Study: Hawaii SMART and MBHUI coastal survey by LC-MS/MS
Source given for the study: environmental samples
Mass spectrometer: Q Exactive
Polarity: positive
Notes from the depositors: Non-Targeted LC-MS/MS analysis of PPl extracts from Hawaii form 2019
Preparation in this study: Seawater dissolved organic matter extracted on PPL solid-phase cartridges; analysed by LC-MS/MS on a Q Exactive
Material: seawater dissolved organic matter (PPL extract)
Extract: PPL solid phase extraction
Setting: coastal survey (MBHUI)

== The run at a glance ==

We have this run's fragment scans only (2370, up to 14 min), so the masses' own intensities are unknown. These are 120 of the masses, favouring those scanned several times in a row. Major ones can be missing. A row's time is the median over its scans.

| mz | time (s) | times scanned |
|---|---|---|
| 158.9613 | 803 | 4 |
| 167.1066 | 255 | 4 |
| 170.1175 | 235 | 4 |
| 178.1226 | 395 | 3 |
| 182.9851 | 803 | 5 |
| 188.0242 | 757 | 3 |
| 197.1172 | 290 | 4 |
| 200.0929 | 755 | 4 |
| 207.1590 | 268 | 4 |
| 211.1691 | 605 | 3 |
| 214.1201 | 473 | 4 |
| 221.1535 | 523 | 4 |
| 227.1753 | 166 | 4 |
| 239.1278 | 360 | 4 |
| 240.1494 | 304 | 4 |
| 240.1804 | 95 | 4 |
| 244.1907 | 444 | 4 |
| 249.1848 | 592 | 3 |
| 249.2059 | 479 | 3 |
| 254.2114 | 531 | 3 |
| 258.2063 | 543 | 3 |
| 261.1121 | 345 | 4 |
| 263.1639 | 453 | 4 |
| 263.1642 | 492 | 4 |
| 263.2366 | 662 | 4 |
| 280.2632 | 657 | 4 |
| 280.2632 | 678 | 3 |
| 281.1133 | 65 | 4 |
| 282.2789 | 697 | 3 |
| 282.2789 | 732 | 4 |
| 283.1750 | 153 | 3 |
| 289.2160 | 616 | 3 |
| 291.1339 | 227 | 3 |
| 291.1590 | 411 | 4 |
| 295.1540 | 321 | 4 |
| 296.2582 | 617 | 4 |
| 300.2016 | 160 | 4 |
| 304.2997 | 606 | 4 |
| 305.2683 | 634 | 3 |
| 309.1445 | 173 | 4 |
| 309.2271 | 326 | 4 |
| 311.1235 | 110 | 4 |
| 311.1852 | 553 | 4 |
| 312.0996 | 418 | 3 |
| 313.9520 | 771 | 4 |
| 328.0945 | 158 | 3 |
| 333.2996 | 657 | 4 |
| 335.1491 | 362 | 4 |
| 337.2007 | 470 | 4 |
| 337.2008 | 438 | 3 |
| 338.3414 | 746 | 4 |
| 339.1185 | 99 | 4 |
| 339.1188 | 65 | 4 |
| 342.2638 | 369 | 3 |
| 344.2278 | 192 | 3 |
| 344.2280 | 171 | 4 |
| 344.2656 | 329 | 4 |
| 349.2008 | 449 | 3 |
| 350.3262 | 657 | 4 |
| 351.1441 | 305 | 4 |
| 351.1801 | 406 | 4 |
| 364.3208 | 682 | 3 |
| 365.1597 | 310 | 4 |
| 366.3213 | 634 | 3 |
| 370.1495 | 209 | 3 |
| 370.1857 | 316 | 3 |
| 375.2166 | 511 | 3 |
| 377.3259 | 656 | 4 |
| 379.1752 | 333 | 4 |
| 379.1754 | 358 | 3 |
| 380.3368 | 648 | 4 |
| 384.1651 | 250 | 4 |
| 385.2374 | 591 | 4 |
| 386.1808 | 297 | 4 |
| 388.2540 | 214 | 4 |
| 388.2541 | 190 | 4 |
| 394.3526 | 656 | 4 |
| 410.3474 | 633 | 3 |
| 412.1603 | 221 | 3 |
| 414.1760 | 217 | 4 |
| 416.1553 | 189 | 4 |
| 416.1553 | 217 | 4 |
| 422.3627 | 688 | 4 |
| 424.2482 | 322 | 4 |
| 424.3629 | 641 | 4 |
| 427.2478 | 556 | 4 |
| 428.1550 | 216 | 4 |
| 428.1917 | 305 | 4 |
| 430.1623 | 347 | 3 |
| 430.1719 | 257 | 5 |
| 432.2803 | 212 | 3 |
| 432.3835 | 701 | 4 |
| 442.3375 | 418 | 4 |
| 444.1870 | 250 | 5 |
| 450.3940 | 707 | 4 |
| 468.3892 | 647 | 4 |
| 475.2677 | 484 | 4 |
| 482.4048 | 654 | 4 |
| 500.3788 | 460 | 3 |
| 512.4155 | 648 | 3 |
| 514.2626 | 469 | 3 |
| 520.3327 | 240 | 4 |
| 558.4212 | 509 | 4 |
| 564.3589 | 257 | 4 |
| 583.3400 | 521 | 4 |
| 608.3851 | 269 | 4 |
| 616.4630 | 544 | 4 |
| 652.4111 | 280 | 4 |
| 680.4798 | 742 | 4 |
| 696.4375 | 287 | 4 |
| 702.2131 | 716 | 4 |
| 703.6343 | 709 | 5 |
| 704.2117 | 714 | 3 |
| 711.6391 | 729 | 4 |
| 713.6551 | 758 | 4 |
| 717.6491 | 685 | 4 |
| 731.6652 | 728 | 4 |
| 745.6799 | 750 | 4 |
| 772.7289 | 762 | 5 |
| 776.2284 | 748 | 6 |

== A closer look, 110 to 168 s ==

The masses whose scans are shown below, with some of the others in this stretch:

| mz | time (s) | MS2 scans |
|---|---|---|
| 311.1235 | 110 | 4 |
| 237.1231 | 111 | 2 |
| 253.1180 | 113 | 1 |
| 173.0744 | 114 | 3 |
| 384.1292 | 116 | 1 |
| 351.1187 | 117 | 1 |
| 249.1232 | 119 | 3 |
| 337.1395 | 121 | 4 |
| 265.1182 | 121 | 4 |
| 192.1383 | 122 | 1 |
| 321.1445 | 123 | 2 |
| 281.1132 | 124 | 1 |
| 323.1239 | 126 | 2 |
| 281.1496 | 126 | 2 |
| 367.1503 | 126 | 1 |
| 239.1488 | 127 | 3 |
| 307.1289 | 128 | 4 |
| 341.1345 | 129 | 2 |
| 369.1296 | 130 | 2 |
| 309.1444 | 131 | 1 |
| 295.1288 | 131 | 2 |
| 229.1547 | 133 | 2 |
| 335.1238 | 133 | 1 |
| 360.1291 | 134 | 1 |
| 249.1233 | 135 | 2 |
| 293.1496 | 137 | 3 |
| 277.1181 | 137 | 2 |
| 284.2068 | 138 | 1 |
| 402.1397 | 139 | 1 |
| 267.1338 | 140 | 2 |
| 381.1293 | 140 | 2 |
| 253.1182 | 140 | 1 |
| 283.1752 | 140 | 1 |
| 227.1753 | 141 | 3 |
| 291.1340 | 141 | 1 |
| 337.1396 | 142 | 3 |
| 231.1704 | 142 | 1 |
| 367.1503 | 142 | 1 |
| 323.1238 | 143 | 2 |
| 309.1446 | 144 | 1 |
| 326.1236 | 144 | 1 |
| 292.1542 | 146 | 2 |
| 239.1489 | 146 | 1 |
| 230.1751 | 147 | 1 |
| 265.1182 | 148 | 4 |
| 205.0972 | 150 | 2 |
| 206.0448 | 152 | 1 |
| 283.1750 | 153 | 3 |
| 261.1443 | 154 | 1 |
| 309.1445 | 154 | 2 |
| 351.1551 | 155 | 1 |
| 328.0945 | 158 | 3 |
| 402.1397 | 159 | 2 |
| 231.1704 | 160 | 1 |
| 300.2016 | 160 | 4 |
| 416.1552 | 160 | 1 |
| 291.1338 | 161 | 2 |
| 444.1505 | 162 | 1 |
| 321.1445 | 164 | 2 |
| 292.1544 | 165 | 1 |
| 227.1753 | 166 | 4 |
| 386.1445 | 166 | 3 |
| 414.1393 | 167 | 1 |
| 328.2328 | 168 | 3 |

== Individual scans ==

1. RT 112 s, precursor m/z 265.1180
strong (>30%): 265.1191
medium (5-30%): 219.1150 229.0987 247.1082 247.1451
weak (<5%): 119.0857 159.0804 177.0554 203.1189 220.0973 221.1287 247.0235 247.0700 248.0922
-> The ion is C13H17N2O4+. Possibly formed in the source.
Peaks: 265.1191 C13H17N2O4+ (precursor); 248.0922 C13H14NO4+; 247.1082 C13H15N2O3+; 221.1287 C12H17N2O2+; 220.0973 C12H14NO3+; 203.1189 C12H15N2O+; 177.0554 C10H9O3+; 159.0804 C11H11O+; 119.0857 C9H11+

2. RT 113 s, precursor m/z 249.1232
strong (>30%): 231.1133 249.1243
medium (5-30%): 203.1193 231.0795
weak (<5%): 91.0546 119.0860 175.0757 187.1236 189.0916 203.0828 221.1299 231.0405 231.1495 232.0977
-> The ion is best explained as C13H17N2O3+.
Peaks: 249.1243 C13H17N2O3+ (precursor); 232.0977 C13H14NO3+; 231.1133 C13H15N2O2+; 221.1299 C12H17N2O2+; 203.1193 C12H15N2O+; 203.0828 C11H11N2O2+; 189.0916 C12H13O2+; 187.1236 C12H15N2+; 175.0757 C11H11O2+; 119.0860 C9H11+; 91.0546 C7H7+

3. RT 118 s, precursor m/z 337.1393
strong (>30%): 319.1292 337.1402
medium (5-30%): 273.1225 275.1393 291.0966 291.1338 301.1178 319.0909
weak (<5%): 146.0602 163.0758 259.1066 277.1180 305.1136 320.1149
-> C16H21N2O6+; most likely C16H20N2O6 as [M+H]+. No structure assigned.
Peaks: 337.1402 C16H21N2O6+ (precursor); 319.1292 C16H19N2O5+; 305.1136 C15H17N2O5+; 291.1338 C15H19N2O4+; 277.1180 C14H17N2O4+; 275.1393 C15H19N2O3+; 163.0758 C10H11O2+; 146.0602 C9H8NO+

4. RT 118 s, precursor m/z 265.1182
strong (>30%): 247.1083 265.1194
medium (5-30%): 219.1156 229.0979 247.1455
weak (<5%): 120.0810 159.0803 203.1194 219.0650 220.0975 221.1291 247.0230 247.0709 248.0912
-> The ion is C13H17N2O4+.
Peaks: 265.1194 C13H17N2O4+ (precursor); 247.1083 C13H15N2O3+; 229.0979 C13H13N2O2+; 221.1291 C12H17N2O2+; 220.0975 C12H14NO3+; 219.0650 C12H11O4+; 159.0803 C11H11O+; 120.0810 C8H10N+

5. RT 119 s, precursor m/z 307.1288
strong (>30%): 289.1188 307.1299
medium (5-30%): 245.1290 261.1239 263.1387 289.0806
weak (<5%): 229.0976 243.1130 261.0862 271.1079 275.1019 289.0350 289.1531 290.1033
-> The ion is C15H19N2O5+.
Peaks: 307.1299 C15H19N2O5+ (precursor); 290.1033 C15H16NO5+; 289.1188 C15H17N2O4+; 271.1079 C15H15N2O3+; 263.1387 C14H19N2O3+; 261.1239 C14H17N2O3+; 245.1290 C14H17N2O2+; 243.1130 C14H15N2O2+; 229.0976 C13H13N2O2+

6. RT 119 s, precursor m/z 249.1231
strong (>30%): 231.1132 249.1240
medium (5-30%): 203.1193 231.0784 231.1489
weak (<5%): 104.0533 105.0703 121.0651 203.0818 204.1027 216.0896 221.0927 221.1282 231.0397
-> Best ion formula, uncertain: C13H17N2O3+. This ion alone may not settle the call.
Peaks: 249.1240 C13H17N2O3+ (precursor); 231.1132 C13H15N2O2+; 221.1282 C12H17N2O2+; 221.0927 C11H13N2O3+; 204.1027 C12H14NO2+; 203.1193 C12H15N2O+; 203.0818 C11H11N2O2+; 121.0651 C8H9O+; 105.0703 C8H9+

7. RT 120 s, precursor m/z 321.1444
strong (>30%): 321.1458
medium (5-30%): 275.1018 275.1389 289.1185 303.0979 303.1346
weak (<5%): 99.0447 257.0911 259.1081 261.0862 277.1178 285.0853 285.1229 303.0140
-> C16H21N2O5+; most likely C16H20N2O5 as [M+H]+. No structure assigned. A better scan would help confirm this.
Peaks: 321.1458 C16H21N2O5+ (precursor); 303.1346 C16H19N2O4+; 289.1185 C15H17N2O4+; 275.1389 C15H19N2O3+; 259.1081 C14H15N2O3+; 99.0447 C5H7O2+

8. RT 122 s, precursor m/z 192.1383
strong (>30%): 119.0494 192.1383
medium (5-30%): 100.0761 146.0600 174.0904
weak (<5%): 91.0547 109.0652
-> The ion is C12H18NO+. Class: Benzene and substituted derivatives.
Peaks: 192.1383 C12H18NO+ (precursor); 119.0494 C8H7O+; 109.0652 C7H9O+; 100.0761 C5H10NO+; 91.0547 C7H7+

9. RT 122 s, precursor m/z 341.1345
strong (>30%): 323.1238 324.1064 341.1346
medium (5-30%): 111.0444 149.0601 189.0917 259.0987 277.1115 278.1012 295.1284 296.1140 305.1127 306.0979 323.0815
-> The ion is C15H21N2O7+.
Peaks: 341.1346 C15H21N2O7+ (precursor); 323.1238 C15H19N2O6+; 306.0979 C15H16NO6+; 296.1140 C14H18NO6+; 189.0917 C12H13O2+; 149.0601 C9H9O2+; 111.0444 C6H7O2+

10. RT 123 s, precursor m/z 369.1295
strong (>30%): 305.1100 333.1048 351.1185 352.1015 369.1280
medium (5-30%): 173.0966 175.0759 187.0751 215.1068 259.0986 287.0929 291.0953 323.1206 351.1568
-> The ion is C16H21N2O8+.
Peaks: 369.1280 C16H21N2O8+ (precursor); 351.1185 C16H19N2O7+; 291.0953 C11H17NO8+•; 215.1068 C14H15O2+; 187.0751 C12H11O2+; 175.0759 C11H11O2+; 173.0966 C12H13O+

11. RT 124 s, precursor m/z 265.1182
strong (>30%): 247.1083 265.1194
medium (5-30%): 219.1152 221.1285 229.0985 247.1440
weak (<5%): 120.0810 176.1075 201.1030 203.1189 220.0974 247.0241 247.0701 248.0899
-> The ion is C13H17N2O4+.
Peaks: 265.1194 C13H17N2O4+ (precursor); 247.1083 C13H15N2O3+; 229.0985 C13H13N2O2+; 221.1285 C12H17N2O2+; 220.0974 C12H14NO3+; 203.1189 C12H15N2O+; 201.1030 C12H13N2O+; 176.1075 C11H14NO+; 120.0810 C8H10N+

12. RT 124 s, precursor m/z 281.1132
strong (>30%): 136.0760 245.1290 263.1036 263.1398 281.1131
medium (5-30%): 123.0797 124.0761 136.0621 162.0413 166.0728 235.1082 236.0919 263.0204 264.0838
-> Best ion formula, uncertain: C13H17N2O5+. The call may need more than this one scan.

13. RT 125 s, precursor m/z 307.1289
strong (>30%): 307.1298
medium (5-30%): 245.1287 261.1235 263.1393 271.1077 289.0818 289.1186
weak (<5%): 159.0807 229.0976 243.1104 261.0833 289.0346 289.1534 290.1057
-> The ion is C15H19N2O5+.
Peaks: 307.1298 C15H19N2O5+ (precursor); 289.1186 C15H17N2O4+; 271.1077 C15H15N2O3+; 263.1393 C14H19N2O3+; 261.1235 C14H17N2O3+; 245.1287 C14H17N2O2+; 243.1104 C11H17NO5+•; 229.0976 C13H13N2O2+; 159.0807 C11H11O+

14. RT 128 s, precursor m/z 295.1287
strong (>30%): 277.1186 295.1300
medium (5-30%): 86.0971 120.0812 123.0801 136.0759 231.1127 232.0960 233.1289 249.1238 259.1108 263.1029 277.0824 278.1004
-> C14H19N2O5+; most likely C14H18N2O5 as [M+H]+. No structure assigned.
Peaks: 295.1300 C14H19N2O5+ (precursor); 277.1186 C14H17N2O4+; 263.1029 C13H15N2O4+; 249.1238 C13H17N2O3+; 233.1289 C13H17N2O2+; 231.1127 C13H15N2O2+; 136.0759 C8H10NO+; 123.0801 C8H11O+; 120.0812 C8H10N+; 86.0971 C5H12N+

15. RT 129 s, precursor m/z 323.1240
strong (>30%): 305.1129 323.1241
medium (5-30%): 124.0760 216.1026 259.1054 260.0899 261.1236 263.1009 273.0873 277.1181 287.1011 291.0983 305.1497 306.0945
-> The ion is C15H19N2O6+.
Peaks: 323.1241 C15H19N2O6+ (precursor); 305.1129 C15H17N2O5+; 291.0983 C14H15N2O5+; 277.1181 C14H17N2O4+; 273.0873 C14H13N2O4+; 261.1236 C14H17N2O3+; 259.1054 C11H17NO6+•; 216.1026 C13H14NO2+; 124.0760 C7H10NO+

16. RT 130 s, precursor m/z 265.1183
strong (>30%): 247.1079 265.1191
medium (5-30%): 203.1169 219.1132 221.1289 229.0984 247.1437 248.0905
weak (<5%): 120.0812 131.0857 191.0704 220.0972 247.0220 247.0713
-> The ion is C13H17N2O4+.
Peaks: 265.1191 C13H17N2O4+ (precursor); 247.1079 C13H15N2O3+; 229.0984 C13H13N2O2+; 221.1289 C12H17N2O2+; 220.0972 C12H14NO3+; 219.1132 C12H15N2O2+; 191.0704 C11H11O3+; 131.0857 C10H11+; 120.0812 C8H10N+

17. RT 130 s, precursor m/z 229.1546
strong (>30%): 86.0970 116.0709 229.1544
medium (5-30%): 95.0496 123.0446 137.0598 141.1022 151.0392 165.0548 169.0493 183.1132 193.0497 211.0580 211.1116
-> C11H21N2O3+; most likely C11H20N2O3 as [M+H]+. No structure assigned. Class: Carboxylic acids and derivatives.
Peaks: 229.1544 C11H21N2O3+ (precursor); 183.1132 C9H15N2O2+; 141.1022 C7H13N2O+; 137.0598 C8H9O2+; 123.0446 C7H7O2+; 116.0709 C5H10NO2+; 95.0496 C6H7O+; 86.0970 C5H12N+

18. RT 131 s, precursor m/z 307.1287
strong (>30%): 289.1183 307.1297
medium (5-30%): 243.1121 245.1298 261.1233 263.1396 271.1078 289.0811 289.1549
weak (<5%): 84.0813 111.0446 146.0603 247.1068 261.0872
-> The ion is C15H19N2O5+.
Peaks: 307.1297 C15H19N2O5+ (precursor); 289.1183 C15H17N2O4+; 271.1078 C15H15N2O3+; 263.1396 C14H19N2O3+; 261.1233 C14H17N2O3+; 261.0872 C13H13N2O4+; 245.1298 C14H17N2O2+; 146.0603 C9H8NO+; 111.0446 C6H7O2+; 84.0813 C5H10N+

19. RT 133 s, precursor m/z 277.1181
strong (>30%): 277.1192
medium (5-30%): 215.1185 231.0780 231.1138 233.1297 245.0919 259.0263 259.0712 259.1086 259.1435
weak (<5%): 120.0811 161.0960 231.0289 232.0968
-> The ion is C14H17N2O4+.
Peaks: 277.1192 C14H17N2O4+ (precursor); 259.1086 C14H15N2O3+; 245.0919 C13H13N2O3+; 233.1297 C13H17N2O2+; 232.0968 C13H14NO3+; 231.1138 C13H15N2O2+; 215.1185 C13H15N2O+; 161.0960 C11H13O+; 120.0811 C8H10N+
Ranked candidates for C14H18N2O5 [M+H-H2O]+: Glutamylphenylalanine, NC(CCC(=O)NC(Cc1ccccc1)C(=O)O)C(=O)O: 0.14; 4-amino-4-[(1-carboxy-2-phenylethyl)carbamoyl]butanoic acid, NC(CCC(=O)O)C(=O)NC(Cc1ccccc1)C(=O)O: 0.05; none of these: 0.81

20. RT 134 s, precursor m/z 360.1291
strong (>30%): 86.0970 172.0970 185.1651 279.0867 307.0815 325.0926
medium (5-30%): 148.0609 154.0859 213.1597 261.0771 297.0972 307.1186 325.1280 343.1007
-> The ion is C15H22NO9+.
Peaks: 325.0926 C15H17O8+; 307.0815 C15H15O7+; 297.0972 C14H17O7+; 279.0867 C14H15O6+; 261.0771 C14H13O5+; 172.0970 C8H14NO3+; 154.0859 C8H12NO2+

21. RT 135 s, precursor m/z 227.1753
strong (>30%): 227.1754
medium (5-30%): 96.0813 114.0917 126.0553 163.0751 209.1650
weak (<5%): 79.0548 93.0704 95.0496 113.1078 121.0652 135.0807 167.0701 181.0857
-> The ion is C12H23N2O2+.
Peaks: 227.1754 C12H23N2O2+ (precursor); 209.1650 C12H21N2O+; 135.0807 C9H11O+; 126.0553 C6H8NO2+; 121.0652 C8H9O+; 114.0917 C6H12NO+; 113.1078 C6H13N2+; 96.0813 C6H10N+; 95.0496 C6H7O+; 93.0704 C7H9+; 79.0548 C6H7+

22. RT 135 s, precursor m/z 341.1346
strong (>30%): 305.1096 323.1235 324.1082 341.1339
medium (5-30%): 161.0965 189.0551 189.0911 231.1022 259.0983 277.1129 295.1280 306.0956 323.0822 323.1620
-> The ion is C15H21N2O7+.
Peaks: 341.1339 C15H21N2O7+ (precursor); 324.1082 C15H18NO7+; 323.1235 C15H19N2O6+; 231.1022 C14H15O3+; 189.0911 C12H13O2+; 189.0551 C11H9O3+; 161.0965 C11H13O+

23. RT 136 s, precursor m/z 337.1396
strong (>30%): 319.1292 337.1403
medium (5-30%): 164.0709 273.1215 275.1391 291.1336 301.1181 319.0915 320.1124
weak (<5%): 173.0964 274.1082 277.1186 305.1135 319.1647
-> C16H21N2O6+; most likely C16H20N2O6 as [M+H]+. No structure assigned.
Peaks: 337.1403 C16H21N2O6+ (precursor); 319.1292 C16H19N2O5+; 305.1135 C15H17N2O5+; 301.1181 C16H17N2O4+; 291.1336 C15H19N2O4+; 277.1186 C14H17N2O4+; 275.1391 C15H19N2O3+; 274.1082 C15H16NO4+; 273.1215 C12H19NO6+•; 173.0964 C12H13O+; 164.0709 C9H10NO2+

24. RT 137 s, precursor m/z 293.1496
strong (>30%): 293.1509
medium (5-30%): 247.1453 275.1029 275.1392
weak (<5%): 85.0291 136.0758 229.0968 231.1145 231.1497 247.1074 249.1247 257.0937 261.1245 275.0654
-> The ion is C15H21N2O4+.
Peaks: 293.1509 C15H21N2O4+ (precursor); 275.1392 C15H19N2O3+; 261.1245 C14H17N2O3+; 249.1247 C13H17N2O3+; 247.1453 C14H19N2O2+; 247.1074 C13H15N2O3+; 231.1497 C14H19N2O+; 229.0968 C13H13N2O2+; 136.0758 C8H10NO+; 85.0291 C4H5O2+

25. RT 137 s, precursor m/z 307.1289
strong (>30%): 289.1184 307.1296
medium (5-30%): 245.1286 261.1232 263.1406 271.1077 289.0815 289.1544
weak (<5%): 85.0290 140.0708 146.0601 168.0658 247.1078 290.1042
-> The ion is C15H19N2O5+.
Peaks: 307.1296 C15H19N2O5+ (precursor); 289.1184 C15H17N2O4+; 271.1077 C15H15N2O3+; 261.1232 C14H17N2O3+; 247.1078 C13H15N2O3+; 245.1286 C14H17N2O2+; 168.0658 C8H10NO3+; 146.0601 C9H8NO+; 140.0708 C7H10NO2+; 85.0290 C4H5O2+

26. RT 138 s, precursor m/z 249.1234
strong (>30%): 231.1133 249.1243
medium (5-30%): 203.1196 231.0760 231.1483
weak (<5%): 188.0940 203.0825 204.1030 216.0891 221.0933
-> The ion is C13H17N2O3+.
Peaks: 249.1243 C13H17N2O3+ (precursor); 231.1133 C13H15N2O2+; 221.0933 C11H13N2O3+; 204.1030 C12H14NO2+; 203.0825 C11H11N2O2+

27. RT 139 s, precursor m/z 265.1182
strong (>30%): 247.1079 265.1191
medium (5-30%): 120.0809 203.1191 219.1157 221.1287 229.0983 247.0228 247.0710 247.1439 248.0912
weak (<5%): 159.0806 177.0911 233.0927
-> The ion is C13H17N2O4+.
Peaks: 265.1191 C13H17N2O4+ (precursor); 247.1079 C13H15N2O3+; 233.0927 C12H13N2O3+; 229.0983 C13H13N2O2+; 221.1287 C12H17N2O2+; 203.1191 C12H15N2O+; 177.0911 C11H13O2+; 159.0806 C11H11O+; 120.0809 C8H10N+

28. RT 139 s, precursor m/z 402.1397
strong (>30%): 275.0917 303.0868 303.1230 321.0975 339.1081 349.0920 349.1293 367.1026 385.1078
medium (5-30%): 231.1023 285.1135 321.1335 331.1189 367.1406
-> The ion is C17H24NO10+.
Peaks: 367.1026 C17H19O9+; 349.0920 C17H17O8+; 339.1081 C16H19O8+; 321.0975 C16H17O7+; 303.0868 C16H15O6+; 275.0917 C15H15O5+; 231.1023 C14H15O3+

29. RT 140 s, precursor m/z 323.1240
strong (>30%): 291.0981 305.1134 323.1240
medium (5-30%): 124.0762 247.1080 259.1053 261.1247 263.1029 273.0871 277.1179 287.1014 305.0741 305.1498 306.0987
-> The ion is C15H19N2O6+.
Peaks: 323.1240 C15H19N2O6+ (precursor); 306.0987 C15H16NO6+; 305.1134 C15H17N2O5+; 291.0981 C14H15N2O5+; 277.1179 C14H17N2O4+; 273.0871 C14H13N2O4+; 263.1029 C13H15N2O4+; 261.1247 C14H17N2O3+; 259.1053 C11H17NO6+•; 247.1080 C13H15N2O3+; 124.0762 C7H10NO+

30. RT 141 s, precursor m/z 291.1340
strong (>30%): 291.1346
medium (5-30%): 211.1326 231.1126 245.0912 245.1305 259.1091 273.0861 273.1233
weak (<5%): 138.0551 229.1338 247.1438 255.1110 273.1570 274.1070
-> C15H19N2O4+; most likely C15H18N2O4 as [M+H]+. No structure assigned.
Peaks: 291.1346 C15H19N2O4+ (precursor); 274.1070 C15H16NO4+; 273.1233 C15H17N2O3+; 259.1091 C14H15N2O3+; 247.1438 C14H19N2O2+; 231.1126 C13H15N2O2+; 229.1338 C14H17N2O+; 138.0551 C7H8NO2+

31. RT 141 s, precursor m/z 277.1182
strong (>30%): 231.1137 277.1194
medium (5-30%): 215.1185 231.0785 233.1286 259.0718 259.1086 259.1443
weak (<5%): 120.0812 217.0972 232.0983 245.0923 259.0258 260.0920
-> The ion is C14H17N2O4+.
Peaks: 277.1194 C14H17N2O4+ (precursor); 260.0920 C14H14NO4+; 259.1086 C14H15N2O3+; 245.0923 C13H13N2O3+; 233.1286 C13H17N2O2+; 231.1137 C13H15N2O2+; 217.0972 C12H13N2O2+; 215.1185 C13H15N2O+; 120.0812 C8H10N+

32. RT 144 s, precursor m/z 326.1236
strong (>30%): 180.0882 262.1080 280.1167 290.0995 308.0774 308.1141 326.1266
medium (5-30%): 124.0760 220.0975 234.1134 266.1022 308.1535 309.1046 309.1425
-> C15H20NO7+; most likely C15H19NO7 as [M+H]+. No structure assigned.
Peaks: 326.1266 C15H20NO7+ (precursor); 308.1141 C15H18NO6+; 266.1022 C13H16NO5+; 262.1080 C14H16NO4+; 234.1134 C13H16NO3+; 220.0975 C12H14NO3+; 124.0760 C7H10NO+

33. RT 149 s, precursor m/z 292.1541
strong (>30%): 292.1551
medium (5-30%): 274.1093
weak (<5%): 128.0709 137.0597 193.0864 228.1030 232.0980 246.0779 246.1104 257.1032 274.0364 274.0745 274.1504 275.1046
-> C16H22NO4+; most likely C16H21NO4 as [M+H]+. No structure assigned.

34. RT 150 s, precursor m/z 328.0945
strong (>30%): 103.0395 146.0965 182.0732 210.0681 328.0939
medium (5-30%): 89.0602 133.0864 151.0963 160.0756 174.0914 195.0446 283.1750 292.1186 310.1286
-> Ranked ion formulas (unconfirmed): C14H19NO6P+ 0.55; C15H19ClNO5+ 0.15. If C14H19NO6P+: fragments: 195.0446 C13H7O2+, 174.0914 C11H12NO+, 160.0756 C10H10NO+, 146.0965 C10H12N+, 103.0395 C4H7O3+, 89.0602 C4H9O2+. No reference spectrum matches.

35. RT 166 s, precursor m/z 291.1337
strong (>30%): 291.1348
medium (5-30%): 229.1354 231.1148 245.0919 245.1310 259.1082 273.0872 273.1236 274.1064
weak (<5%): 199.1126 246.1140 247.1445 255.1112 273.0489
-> The ion is C15H19N2O4+.
Peaks: 291.1348 C15H19N2O4+ (precursor); 273.1236 C15H17N2O3+; 259.1082 C14H15N2O3+; 247.1445 C14H19N2O2+; 245.0919 C13H13N2O3+; 199.1126 C14H15O+

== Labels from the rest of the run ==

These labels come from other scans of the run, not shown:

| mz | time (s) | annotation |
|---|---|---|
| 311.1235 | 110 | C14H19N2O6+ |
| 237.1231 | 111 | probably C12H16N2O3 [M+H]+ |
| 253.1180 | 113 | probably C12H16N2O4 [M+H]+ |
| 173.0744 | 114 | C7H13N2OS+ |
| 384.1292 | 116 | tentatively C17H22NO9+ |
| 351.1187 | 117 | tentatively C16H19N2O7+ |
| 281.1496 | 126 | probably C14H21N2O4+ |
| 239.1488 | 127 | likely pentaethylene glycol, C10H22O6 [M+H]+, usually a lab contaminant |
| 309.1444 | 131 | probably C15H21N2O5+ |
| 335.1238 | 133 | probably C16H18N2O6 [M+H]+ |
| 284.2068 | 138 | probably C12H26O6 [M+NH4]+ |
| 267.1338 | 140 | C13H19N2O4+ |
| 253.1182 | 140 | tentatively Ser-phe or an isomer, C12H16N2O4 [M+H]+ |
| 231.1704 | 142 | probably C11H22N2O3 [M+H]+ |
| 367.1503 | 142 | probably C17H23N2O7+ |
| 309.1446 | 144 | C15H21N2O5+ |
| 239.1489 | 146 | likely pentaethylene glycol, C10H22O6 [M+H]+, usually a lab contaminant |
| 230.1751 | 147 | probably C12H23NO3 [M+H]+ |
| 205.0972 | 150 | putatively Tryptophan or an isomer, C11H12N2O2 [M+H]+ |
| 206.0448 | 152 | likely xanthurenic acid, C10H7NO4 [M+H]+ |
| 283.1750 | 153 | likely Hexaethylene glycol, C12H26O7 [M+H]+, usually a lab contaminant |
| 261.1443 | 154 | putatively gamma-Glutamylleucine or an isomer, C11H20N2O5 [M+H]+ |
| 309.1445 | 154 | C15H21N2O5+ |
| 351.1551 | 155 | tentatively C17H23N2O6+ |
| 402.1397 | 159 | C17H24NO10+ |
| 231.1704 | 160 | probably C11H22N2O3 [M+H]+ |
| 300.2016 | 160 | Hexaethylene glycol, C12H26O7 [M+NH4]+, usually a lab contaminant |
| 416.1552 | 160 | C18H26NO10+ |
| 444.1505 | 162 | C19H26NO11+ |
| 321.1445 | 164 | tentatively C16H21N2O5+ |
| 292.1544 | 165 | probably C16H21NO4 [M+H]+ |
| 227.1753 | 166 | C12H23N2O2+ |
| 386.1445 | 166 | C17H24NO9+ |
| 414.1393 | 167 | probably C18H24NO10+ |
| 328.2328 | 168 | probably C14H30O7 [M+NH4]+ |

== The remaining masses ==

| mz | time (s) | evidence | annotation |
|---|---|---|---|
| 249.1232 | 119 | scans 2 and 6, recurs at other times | C13H17N2O3+ (perhaps background, or a peak's tail) |
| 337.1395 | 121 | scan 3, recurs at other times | probably C16H20N2O6 [M+H]+ (perhaps background, or a peak's tail) |
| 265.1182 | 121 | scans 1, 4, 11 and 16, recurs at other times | C13H17N2O4+ (perhaps background, or a peak's tail) |
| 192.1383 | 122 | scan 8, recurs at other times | C12H18NO+ (perhaps background, or a peak's tail) |
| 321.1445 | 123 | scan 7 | probably C16H20N2O5 [M+H]+ |
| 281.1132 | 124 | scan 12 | tentatively C13H17N2O5+ |
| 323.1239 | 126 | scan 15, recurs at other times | C15H19N2O6+ (perhaps background, or a peak's tail) |
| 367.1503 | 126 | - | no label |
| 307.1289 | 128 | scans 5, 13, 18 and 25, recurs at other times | C15H19N2O5+ (perhaps background, or a peak's tail) |
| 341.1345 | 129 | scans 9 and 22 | C15H21N2O7+ |
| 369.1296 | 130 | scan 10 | C16H21N2O8+ |
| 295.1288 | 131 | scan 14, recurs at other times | probably C14H18N2O5 [M+H]+ (perhaps background, or a peak's tail) |
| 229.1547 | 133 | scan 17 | probably C11H20N2O3 [M+H]+ |
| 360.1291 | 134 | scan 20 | C15H22NO9+ |
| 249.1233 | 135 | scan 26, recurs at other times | C13H17N2O3+ (perhaps background, or a peak's tail) |
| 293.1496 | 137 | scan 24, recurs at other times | C15H21N2O4+ (perhaps background, or a peak's tail) |
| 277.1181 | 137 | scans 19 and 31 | C14H17N2O4+ |
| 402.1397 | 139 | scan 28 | C17H24NO10+ |
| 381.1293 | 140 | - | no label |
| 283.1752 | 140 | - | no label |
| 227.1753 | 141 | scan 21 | C12H23N2O2+ |
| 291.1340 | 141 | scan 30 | probably C15H18N2O4 [M+H]+ |
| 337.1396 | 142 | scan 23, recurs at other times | probably C16H20N2O6 [M+H]+ (perhaps background, or a peak's tail) |
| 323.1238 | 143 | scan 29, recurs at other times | C15H19N2O6+ (perhaps background, or a peak's tail) |
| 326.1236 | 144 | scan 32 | probably C15H19NO7 [M+H]+ |
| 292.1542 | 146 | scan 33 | probably C16H21NO4 [M+H]+ |
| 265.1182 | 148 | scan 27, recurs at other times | C13H17N2O4+ (perhaps background, or a peak's tail) |
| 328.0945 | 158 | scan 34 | no label |
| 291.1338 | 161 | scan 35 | C15H19N2O4+ |